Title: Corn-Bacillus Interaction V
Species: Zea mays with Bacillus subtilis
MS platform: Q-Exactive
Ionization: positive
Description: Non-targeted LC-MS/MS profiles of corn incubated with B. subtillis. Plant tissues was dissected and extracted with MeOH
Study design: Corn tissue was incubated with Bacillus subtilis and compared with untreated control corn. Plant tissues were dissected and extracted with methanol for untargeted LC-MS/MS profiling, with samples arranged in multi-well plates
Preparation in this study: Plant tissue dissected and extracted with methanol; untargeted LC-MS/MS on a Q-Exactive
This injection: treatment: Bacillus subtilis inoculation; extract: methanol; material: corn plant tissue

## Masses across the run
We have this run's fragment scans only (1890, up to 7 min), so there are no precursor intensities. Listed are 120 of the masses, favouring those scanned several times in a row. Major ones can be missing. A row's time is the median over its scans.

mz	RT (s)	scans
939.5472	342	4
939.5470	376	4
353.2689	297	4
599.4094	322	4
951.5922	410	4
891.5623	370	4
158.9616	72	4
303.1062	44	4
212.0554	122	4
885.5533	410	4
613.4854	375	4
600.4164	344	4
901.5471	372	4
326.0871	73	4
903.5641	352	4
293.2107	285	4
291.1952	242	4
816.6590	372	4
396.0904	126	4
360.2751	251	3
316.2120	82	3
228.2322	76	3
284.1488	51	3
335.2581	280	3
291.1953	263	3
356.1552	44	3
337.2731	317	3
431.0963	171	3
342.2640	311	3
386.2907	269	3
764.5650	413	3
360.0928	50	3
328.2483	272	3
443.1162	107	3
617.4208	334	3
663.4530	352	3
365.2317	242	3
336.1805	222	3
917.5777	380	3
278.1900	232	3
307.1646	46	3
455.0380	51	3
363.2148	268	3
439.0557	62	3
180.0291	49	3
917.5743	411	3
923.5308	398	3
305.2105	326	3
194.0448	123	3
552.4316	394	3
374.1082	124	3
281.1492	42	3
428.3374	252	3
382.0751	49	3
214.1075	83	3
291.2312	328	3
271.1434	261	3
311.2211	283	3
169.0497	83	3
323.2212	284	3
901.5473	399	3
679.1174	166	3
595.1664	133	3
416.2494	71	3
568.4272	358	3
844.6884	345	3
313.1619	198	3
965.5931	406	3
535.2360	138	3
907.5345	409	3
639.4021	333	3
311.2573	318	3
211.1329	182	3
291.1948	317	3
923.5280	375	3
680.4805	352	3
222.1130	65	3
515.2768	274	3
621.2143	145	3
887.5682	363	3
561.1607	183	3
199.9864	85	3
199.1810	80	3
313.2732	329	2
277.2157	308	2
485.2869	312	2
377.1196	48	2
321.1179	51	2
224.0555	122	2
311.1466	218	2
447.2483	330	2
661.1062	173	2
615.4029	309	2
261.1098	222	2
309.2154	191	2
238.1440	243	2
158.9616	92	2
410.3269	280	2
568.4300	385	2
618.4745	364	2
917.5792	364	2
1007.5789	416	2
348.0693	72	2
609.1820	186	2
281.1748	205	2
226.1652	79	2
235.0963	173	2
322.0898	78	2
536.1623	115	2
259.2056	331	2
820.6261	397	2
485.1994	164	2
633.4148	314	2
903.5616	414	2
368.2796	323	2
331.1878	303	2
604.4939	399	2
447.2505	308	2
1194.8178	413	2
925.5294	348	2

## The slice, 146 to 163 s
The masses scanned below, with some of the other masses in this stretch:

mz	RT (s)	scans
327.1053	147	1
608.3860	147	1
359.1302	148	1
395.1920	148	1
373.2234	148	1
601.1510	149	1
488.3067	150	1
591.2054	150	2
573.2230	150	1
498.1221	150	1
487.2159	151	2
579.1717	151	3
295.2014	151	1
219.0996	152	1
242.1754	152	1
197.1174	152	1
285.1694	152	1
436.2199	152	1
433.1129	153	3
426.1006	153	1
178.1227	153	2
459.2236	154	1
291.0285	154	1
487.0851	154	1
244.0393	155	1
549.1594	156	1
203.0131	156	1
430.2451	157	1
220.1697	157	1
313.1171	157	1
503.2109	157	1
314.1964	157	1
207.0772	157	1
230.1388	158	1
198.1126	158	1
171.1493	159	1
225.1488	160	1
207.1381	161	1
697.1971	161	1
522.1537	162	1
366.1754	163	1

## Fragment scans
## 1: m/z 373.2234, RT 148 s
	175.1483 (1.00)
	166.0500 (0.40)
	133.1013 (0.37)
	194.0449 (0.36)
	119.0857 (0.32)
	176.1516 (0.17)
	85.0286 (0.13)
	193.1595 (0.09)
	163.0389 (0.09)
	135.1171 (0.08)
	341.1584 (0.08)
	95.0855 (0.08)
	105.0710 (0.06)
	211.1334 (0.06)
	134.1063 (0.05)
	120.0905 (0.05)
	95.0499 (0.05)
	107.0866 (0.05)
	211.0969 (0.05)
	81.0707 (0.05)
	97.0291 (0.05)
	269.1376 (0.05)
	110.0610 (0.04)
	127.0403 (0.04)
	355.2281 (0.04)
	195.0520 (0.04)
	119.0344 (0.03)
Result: Likely formula C19H32O7 ([M+H]+, ion C19H33O7+).
Annotated peaks: 81.0707 C6H9+; 85.0286 C4H5O2+; 95.0499 C6H7O+; 95.0855 C7H11+; 97.0291 C5H5O2+; 107.0866 C8H11+; 119.0857 C9H11+; 133.1013 C10H13+; 135.1171 C10H15+; 163.0389 C9H7O3+; 175.1483 C13H19+; 193.1595 C13H21O+; 211.0969 C11H15O4+; 211.1334 C12H19O3+; 269.1376 C14H21O5+

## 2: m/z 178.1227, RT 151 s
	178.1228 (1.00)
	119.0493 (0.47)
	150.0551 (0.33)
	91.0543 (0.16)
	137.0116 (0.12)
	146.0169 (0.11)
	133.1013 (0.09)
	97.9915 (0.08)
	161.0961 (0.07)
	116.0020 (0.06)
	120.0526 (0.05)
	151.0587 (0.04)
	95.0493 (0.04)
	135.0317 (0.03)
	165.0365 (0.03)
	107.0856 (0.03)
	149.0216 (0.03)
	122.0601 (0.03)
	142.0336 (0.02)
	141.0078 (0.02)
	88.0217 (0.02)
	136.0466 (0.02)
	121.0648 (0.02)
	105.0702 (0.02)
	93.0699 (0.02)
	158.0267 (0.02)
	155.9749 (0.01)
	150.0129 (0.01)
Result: Composition C11H16NO+; not identified further.
Annotated peaks: 91.0543 C7H7+; 95.0493 C6H7O+; 107.0856 C8H11+; 119.0493 C8H7O+; 122.0601 C7H8NO+; 133.1013 C10H13+; 161.0961 C11H13O+; 178.1228 precursor

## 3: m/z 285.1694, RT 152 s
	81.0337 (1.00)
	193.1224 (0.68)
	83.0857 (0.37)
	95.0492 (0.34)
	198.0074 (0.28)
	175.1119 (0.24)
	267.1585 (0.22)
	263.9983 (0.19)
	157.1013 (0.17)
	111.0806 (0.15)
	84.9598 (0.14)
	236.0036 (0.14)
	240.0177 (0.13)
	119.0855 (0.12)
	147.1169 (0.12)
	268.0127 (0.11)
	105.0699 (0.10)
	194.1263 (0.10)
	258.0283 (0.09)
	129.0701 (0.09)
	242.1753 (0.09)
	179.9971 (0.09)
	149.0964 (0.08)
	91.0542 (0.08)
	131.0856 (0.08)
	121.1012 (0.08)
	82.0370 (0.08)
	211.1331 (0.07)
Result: Likely formula C15H24O5 ([M+H]+, ion C15H25O5+).
Annotated peaks: 81.0337 C5H5O+; 83.0857 C6H11+; 91.0542 C7H7+; 95.0492 C6H7O+; 105.0699 C8H9+; 111.0806 C7H11O+; 119.0855 C9H11+; 121.1012 C9H13+; 129.0701 C10H9+; 131.0856 C10H11+; 147.1169 C11H15+; 149.0964 C10H13O+; 157.1013 C12H13+; 175.1119 C12H15O+; 193.1224 C12H17O2+; 211.1331 C12H19O3+; 267.1585 C15H23O4+
Candidates for C15H24O5 [M+H]+, with the chance of each: 11% O=C(CCCCCCCc1ccco1)OCC(O)CO (in silico); 89% none of these

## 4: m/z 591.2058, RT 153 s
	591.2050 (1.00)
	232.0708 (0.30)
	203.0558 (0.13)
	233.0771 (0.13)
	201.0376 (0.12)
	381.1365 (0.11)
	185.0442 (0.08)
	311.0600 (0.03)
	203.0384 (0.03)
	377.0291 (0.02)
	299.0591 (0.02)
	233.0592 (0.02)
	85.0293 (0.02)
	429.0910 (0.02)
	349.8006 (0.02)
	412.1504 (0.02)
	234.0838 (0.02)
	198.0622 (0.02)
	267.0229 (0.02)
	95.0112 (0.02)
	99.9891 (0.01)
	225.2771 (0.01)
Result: Likely formula C27H36O13 ([M+Na]+, ion C27H36NaO13+).
Annotated peaks: 85.0293 C4H5O2+; 95.0112 C3H4NaO2+; 185.0442 C8H9O5+; 201.0376 C6H10NaO6+; 203.0558 C8H11O6+; 232.0708 C11H13NaO4+•; 233.0592 C16H9O2+; 381.1365 C13H26NaO11+; 591.2050 precursor
Candidates for C27H36O13 [M+Na]+, with the chance of each: 46% Guaiacylglycerol beta-sinapyl ether 7-O-glucoside, COc1cc(C(OC2OC(CO)C(O)C(O)C2O)C(CO)Oc2c(OC)cc(C=CCO)cc2OC)ccc1O; 13% COc1cc(C=CCO)ccc1OC(CO)C(OC1OC(CO)C(O)C(O)C1O)c1cc(OC)c(O)c(OC)c1; 6% Citrusin B, COc1cc(C(O)C(CO)Oc2c(OC)cc(C=CCO)cc2OC)ccc1OC1OC(CO)C(O)C(O)C1O; 35% none of these

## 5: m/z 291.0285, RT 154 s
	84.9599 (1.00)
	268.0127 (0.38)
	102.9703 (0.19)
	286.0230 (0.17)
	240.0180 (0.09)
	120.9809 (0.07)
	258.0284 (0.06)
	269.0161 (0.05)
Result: Probably not a sample metabolite as such: calcium adduct ion, CaC11H11N2O5+.

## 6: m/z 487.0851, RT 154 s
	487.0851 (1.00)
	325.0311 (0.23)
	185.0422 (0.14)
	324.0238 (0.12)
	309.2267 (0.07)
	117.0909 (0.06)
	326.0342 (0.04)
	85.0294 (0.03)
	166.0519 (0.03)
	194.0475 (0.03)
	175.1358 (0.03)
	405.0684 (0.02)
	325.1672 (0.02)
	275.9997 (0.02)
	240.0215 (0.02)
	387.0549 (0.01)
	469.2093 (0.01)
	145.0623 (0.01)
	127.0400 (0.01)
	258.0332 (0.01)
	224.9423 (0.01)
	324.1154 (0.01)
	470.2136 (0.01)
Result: Likely formula C21H20O12 ([M+Na]+, ion C21H20NaO12+). A better scan would help confirm this.
Annotated peaks: 85.0294 C4H5O2+; 117.0909 C6H13O2+; 127.0400 C6H7O3+; 145.0623 C8H10NaO+; 185.0422 C6H10NaO5+; 324.0238 C15H9NaO7+•; 325.0311 C15H10NaO7+; 487.0851 precursor
Candidates for C21H20O12 [M+Na]+, with the chance of each: 35% Hyperoside, O=c1c(OC2OC(CO)C(O)C(O)C2O)c(-c2ccc(O)c(O)c2)oc2cc(O)cc(O)c12; 4% O=c1cc2oc(-c3ccc(O)c(O)c3)c(OC3OC(CO)C(O)C(O)C3O)c(O)c-2c(O)c1; 3% Spiraeoside, O=c1c(O)c(-c2ccc(OC3OC(CO)C(O)C(O)C3O)c(O)c2)oc2cc(O)cc(O)c12; 58% none of these

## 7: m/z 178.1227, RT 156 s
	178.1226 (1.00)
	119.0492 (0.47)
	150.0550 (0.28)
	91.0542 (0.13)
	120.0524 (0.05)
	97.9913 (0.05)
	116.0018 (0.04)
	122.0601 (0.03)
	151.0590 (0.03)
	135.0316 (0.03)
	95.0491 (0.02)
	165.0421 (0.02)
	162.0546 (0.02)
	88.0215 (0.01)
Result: Composition C11H16NO+; not identified further.
Annotated peaks: 91.0542 C7H7+; 95.0491 C6H7O+; 119.0492 C8H7O+; 122.0601 C7H8NO+; 178.1226 precursor

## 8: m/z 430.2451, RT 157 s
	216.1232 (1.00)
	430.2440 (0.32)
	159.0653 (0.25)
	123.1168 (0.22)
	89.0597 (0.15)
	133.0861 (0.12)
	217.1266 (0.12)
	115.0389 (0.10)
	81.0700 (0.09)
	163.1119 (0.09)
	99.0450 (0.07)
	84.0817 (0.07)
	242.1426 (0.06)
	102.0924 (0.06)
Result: [M+H]+ of C21H35NO8, probably COC(=O)CCC(=O)OCCN1C(C)(C)CC(OC(=O)CCC(=O)OC)CC1(C)C.
Annotated peaks: 81.0700 C6H9+; 84.0817 C5H10N+ tetrahydropyridinium (piperidine type); 89.0597 C4H9O2+; 99.0450 C5H7O2+; 102.0924 C5H12NO+; 115.0389 C5H7O3+; 123.1168 C9H15+; 133.0861 C6H13O3+; 159.0653 C7H11O4+; 163.1119 C11H15O+; 216.1232 C10H18NO4+; 430.2440 precursor
Candidates for C21H35NO8 [M+H]+, with the chance of each: 76% COC(=O)CCC(=O)OCCN1C(C)(C)CC(OC(=O)CCC(=O)OC)CC1(C)C; 24% none of these

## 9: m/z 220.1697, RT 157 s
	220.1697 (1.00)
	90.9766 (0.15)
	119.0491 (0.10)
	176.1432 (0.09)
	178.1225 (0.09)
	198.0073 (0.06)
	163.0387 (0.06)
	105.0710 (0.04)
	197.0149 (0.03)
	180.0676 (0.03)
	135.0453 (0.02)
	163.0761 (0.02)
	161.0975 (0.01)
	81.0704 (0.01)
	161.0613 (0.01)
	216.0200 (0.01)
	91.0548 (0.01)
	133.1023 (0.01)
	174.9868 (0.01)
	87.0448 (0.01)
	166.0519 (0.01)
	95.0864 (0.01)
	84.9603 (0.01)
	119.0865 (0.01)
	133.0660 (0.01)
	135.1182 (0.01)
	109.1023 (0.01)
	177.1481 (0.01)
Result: Likely formula C14H21NO ([M+H]+, ion C14H22NO+).

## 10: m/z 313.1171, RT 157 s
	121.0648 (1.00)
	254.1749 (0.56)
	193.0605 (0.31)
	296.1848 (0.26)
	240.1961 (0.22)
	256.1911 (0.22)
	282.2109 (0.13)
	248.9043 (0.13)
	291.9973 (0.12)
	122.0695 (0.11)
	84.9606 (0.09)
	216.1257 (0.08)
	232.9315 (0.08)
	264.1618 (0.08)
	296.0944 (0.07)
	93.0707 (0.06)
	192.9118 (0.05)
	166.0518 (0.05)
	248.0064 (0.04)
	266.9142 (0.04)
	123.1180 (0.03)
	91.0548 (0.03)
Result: Likely formula C17H16N2O4 ([M+H]+, ion C17H17N2O4+).

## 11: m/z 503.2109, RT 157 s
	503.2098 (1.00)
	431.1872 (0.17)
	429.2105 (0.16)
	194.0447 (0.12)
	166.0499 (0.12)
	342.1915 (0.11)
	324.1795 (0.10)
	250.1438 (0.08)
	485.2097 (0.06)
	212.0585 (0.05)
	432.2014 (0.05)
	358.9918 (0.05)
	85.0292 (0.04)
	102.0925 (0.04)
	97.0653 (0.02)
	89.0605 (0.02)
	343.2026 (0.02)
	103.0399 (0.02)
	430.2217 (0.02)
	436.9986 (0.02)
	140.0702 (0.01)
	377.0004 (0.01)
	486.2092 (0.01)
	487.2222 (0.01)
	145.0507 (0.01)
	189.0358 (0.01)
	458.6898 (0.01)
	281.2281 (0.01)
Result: Precursor loses C2H2O3 to 429.2105. By mass alone: 103.0399 C4H7O3+, 97.0653 C6H9O+, 89.0605 C4H9O2+, 85.0292 C4H5O2+.

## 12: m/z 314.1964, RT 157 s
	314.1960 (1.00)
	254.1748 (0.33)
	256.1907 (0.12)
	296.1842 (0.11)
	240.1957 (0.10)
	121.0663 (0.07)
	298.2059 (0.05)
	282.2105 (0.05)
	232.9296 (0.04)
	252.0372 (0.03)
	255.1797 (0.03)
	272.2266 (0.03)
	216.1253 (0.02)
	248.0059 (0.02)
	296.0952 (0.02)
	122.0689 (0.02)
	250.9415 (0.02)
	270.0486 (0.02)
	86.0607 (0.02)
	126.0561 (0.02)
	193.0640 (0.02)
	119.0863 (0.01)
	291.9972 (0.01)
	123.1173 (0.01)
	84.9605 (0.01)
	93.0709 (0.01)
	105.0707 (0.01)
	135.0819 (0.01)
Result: Tentative composition C16H28NO5+. A better scan would help confirm this.
Annotated peaks: 86.0607 C4H8NO+; 119.0863 C9H11+; 123.1173 C9H15+; 240.1957 C14H26NO2+; 254.1748 C14H24NO3+; 256.1907 C14H26NO3+; 296.1842 C16H26NO4+; 314.1960 precursor

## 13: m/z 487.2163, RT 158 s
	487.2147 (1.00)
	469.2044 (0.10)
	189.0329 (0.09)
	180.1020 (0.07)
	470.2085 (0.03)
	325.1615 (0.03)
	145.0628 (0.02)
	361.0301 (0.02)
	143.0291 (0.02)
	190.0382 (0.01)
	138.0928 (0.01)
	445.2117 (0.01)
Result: Tentative composition C21H36NaO11+. A better scan would help confirm this.
Annotated peaks: 145.0628 C8H10NaO+; 325.1615 C15H26NaO6+; 469.2044 C21H34NaO10+; 487.2147 precursor

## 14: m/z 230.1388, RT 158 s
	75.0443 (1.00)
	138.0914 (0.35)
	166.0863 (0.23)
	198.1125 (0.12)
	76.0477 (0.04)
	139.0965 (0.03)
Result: Likely formula C11H19NO4 ([M+H]+, ion C11H20NO4+).
Annotated peaks: 75.0443 C3H7O2+; 138.0914 C8H12NO+; 166.0863 C9H12NO2+; 198.1125 C10H16NO3+

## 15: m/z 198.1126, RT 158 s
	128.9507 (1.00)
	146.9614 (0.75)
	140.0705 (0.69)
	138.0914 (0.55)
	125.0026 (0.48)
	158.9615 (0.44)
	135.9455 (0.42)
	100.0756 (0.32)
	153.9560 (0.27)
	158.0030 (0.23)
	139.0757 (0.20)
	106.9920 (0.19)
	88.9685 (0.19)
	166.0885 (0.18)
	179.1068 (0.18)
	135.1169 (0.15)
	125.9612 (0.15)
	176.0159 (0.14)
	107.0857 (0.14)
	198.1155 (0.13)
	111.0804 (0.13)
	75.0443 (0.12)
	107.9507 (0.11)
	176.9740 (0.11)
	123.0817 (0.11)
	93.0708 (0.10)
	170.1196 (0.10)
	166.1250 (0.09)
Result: Tentative composition C10H16NO3+. May be an in-source fragment. Much of the strong signal is not assigned to this ion.

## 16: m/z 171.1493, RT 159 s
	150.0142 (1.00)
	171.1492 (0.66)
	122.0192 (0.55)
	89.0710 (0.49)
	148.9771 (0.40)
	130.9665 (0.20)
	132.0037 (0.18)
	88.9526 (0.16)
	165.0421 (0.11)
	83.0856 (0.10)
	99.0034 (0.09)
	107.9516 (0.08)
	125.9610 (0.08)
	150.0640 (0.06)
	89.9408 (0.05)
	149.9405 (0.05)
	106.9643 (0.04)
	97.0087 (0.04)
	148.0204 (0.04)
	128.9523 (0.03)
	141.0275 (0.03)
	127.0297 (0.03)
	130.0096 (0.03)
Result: Tentative composition C9H19N2O+. The call may need more than this one scan. Much of the strong signal is not assigned to this ion.

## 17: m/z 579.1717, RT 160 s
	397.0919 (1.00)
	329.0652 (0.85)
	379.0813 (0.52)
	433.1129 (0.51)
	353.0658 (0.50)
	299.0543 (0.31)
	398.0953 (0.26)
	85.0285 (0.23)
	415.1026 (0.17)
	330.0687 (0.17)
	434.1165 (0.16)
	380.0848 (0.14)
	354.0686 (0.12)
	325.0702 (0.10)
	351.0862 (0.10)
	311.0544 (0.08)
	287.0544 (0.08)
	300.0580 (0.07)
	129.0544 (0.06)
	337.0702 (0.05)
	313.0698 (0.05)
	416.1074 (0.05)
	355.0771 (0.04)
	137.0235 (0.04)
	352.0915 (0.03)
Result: Tentatively CC1OC(OC2C(c3c(O)cc4oc(-c5ccc(O)c(O)c5)cc(=O)c4c3O)OC(C)C(O)C2O)C(O)C(O)C1O or a related isomer (C27H30O14, [M+H]+). Class: Flavonoids.
Annotated peaks: 85.0285 C4H5O2+; 129.0544 C6H9O3+; 287.0544 C15H11O6+; 299.0543 C16H11O6+; 311.0544 C17H11O6+; 313.0698 C17H13O6+; 325.0702 C18H13O6+; 329.0652 C17H13O7+; 337.0702 C19H13O6+; 351.0862 C20H15O6+; 353.0658 C19H13O7+; 397.0919 C21H17O8+; 415.1026 C21H19O9+; 433.1129 C21H21O10+
Candidates for C27H30O14 [M+H]+, with the chance of each: 11% CC1OC(OC2C(c3c(O)cc4oc(-c5ccc(O)c(O)c5)cc(=O)c4c3O)OC(C)C(O)C2O)C(O)C(O)C1O; 89% none of these

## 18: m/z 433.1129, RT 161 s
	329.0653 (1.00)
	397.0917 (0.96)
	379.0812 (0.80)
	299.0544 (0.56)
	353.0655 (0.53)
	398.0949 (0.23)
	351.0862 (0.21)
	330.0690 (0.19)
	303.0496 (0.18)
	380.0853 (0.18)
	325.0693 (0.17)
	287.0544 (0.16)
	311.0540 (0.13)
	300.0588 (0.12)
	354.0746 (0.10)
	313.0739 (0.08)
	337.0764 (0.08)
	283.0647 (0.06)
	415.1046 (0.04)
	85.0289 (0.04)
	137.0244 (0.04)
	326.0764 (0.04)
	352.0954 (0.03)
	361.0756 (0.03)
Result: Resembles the [M+H-H2O]+ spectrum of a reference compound (O=C1c2c(O)cc(O)cc2OC(c2ccc(O)c(OC3OC(CO)C(O)C(O)C3O)c2)C1O, m/z 449.1078); the precursor differs by -O. That gives C21H21O10+. The link is tentative.
Annotated peaks: 283.0647 C9H15O10+; 287.0544 C15H11O6+; 299.0544 C16H11O6+; 311.0540 C17H11O6+; 325.0693 C18H13O6+; 329.0653 C17H13O7+; 351.0862 C20H15O6+; 353.0655 C19H13O7+; 354.0746 C19H14O7+•; 379.0812 C21H15O7+; 397.0917 C21H17O8+; 415.1046 C21H19O9+

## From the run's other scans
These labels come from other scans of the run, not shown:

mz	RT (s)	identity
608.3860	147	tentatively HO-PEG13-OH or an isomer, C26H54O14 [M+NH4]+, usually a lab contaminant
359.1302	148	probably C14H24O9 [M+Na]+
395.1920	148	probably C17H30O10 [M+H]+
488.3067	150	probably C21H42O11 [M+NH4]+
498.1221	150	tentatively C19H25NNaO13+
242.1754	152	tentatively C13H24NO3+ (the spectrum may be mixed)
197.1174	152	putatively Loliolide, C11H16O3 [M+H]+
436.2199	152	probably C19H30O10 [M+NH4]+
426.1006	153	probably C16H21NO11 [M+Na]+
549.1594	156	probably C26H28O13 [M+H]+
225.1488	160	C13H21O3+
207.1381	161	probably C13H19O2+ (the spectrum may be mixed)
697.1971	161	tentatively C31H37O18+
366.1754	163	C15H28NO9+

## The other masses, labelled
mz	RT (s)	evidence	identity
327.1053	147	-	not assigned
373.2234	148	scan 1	probably C19H32O7 [M+H]+
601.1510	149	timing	probably [M+Na]+ of the molecule that gives 579.1717 (C27H30O14)
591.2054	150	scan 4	probably C27H36O13 [M+Na]+
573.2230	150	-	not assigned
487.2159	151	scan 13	tentatively C21H36NaO11+
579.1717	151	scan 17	tentatively CC1OC(OC2C(c3c(O)cc4oc(-c5ccc(O)c(O)c5)cc(=O)c4c3O)OC(C)C(O)C2O)C(O)C(O)C1O or an isomer, C27H30O14 [M+H]+
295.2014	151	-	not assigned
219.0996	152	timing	probably [M+Na]+ of the molecule that gives 197.1174 (putatively Loliolide)
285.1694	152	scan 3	probably C15H24O5 [M+H]+
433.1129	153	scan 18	C21H21O10+
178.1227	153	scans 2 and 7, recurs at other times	C11H16NO+ (perhaps background, or a peak's tail)
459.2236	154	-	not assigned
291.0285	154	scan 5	probably a calcium adduct ion
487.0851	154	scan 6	probably C21H20O12 [M+Na]+
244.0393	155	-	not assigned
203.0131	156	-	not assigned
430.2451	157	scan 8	likely COC(=O)CCC(=O)OCCN1C(C)(C)CC(OC(=O)CCC(=O)OC)CC1(C)C, C21H35NO8 [M+H]+, usually a lab contaminant
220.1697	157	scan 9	probably C14H21NO [M+H]+
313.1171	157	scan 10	probably C17H16N2O4 [M+H]+
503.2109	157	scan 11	not assigned
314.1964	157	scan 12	tentatively C16H28NO5+
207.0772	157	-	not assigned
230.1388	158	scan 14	probably C11H19NO4 [M+H]+
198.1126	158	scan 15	tentatively C10H16NO3+ (the spectrum may be mixed)
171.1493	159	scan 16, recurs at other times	tentatively C9H19N2O+ (the spectrum may be mixed) (perhaps background, or a peak's tail)
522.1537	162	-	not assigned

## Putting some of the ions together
- At 151 s, 2 masses probably come from one molecule, tentatively CC1OC(OC2C(c3c(O)cc4oc(-c5ccc(O)c(O)c5)cc(=O)c4c3O)OC(C)C(O)C2O)C(O)C(O)C1O or an isomer (C27H30O14): 579.1717 [M+H]+ and 601.1510 [M+Na]+.
- At 152 s, 2 masses probably come from one molecule, putatively Loliolide (C11H16O3): 197.1174 [M+H]+ and 219.0996 [M+Na]+.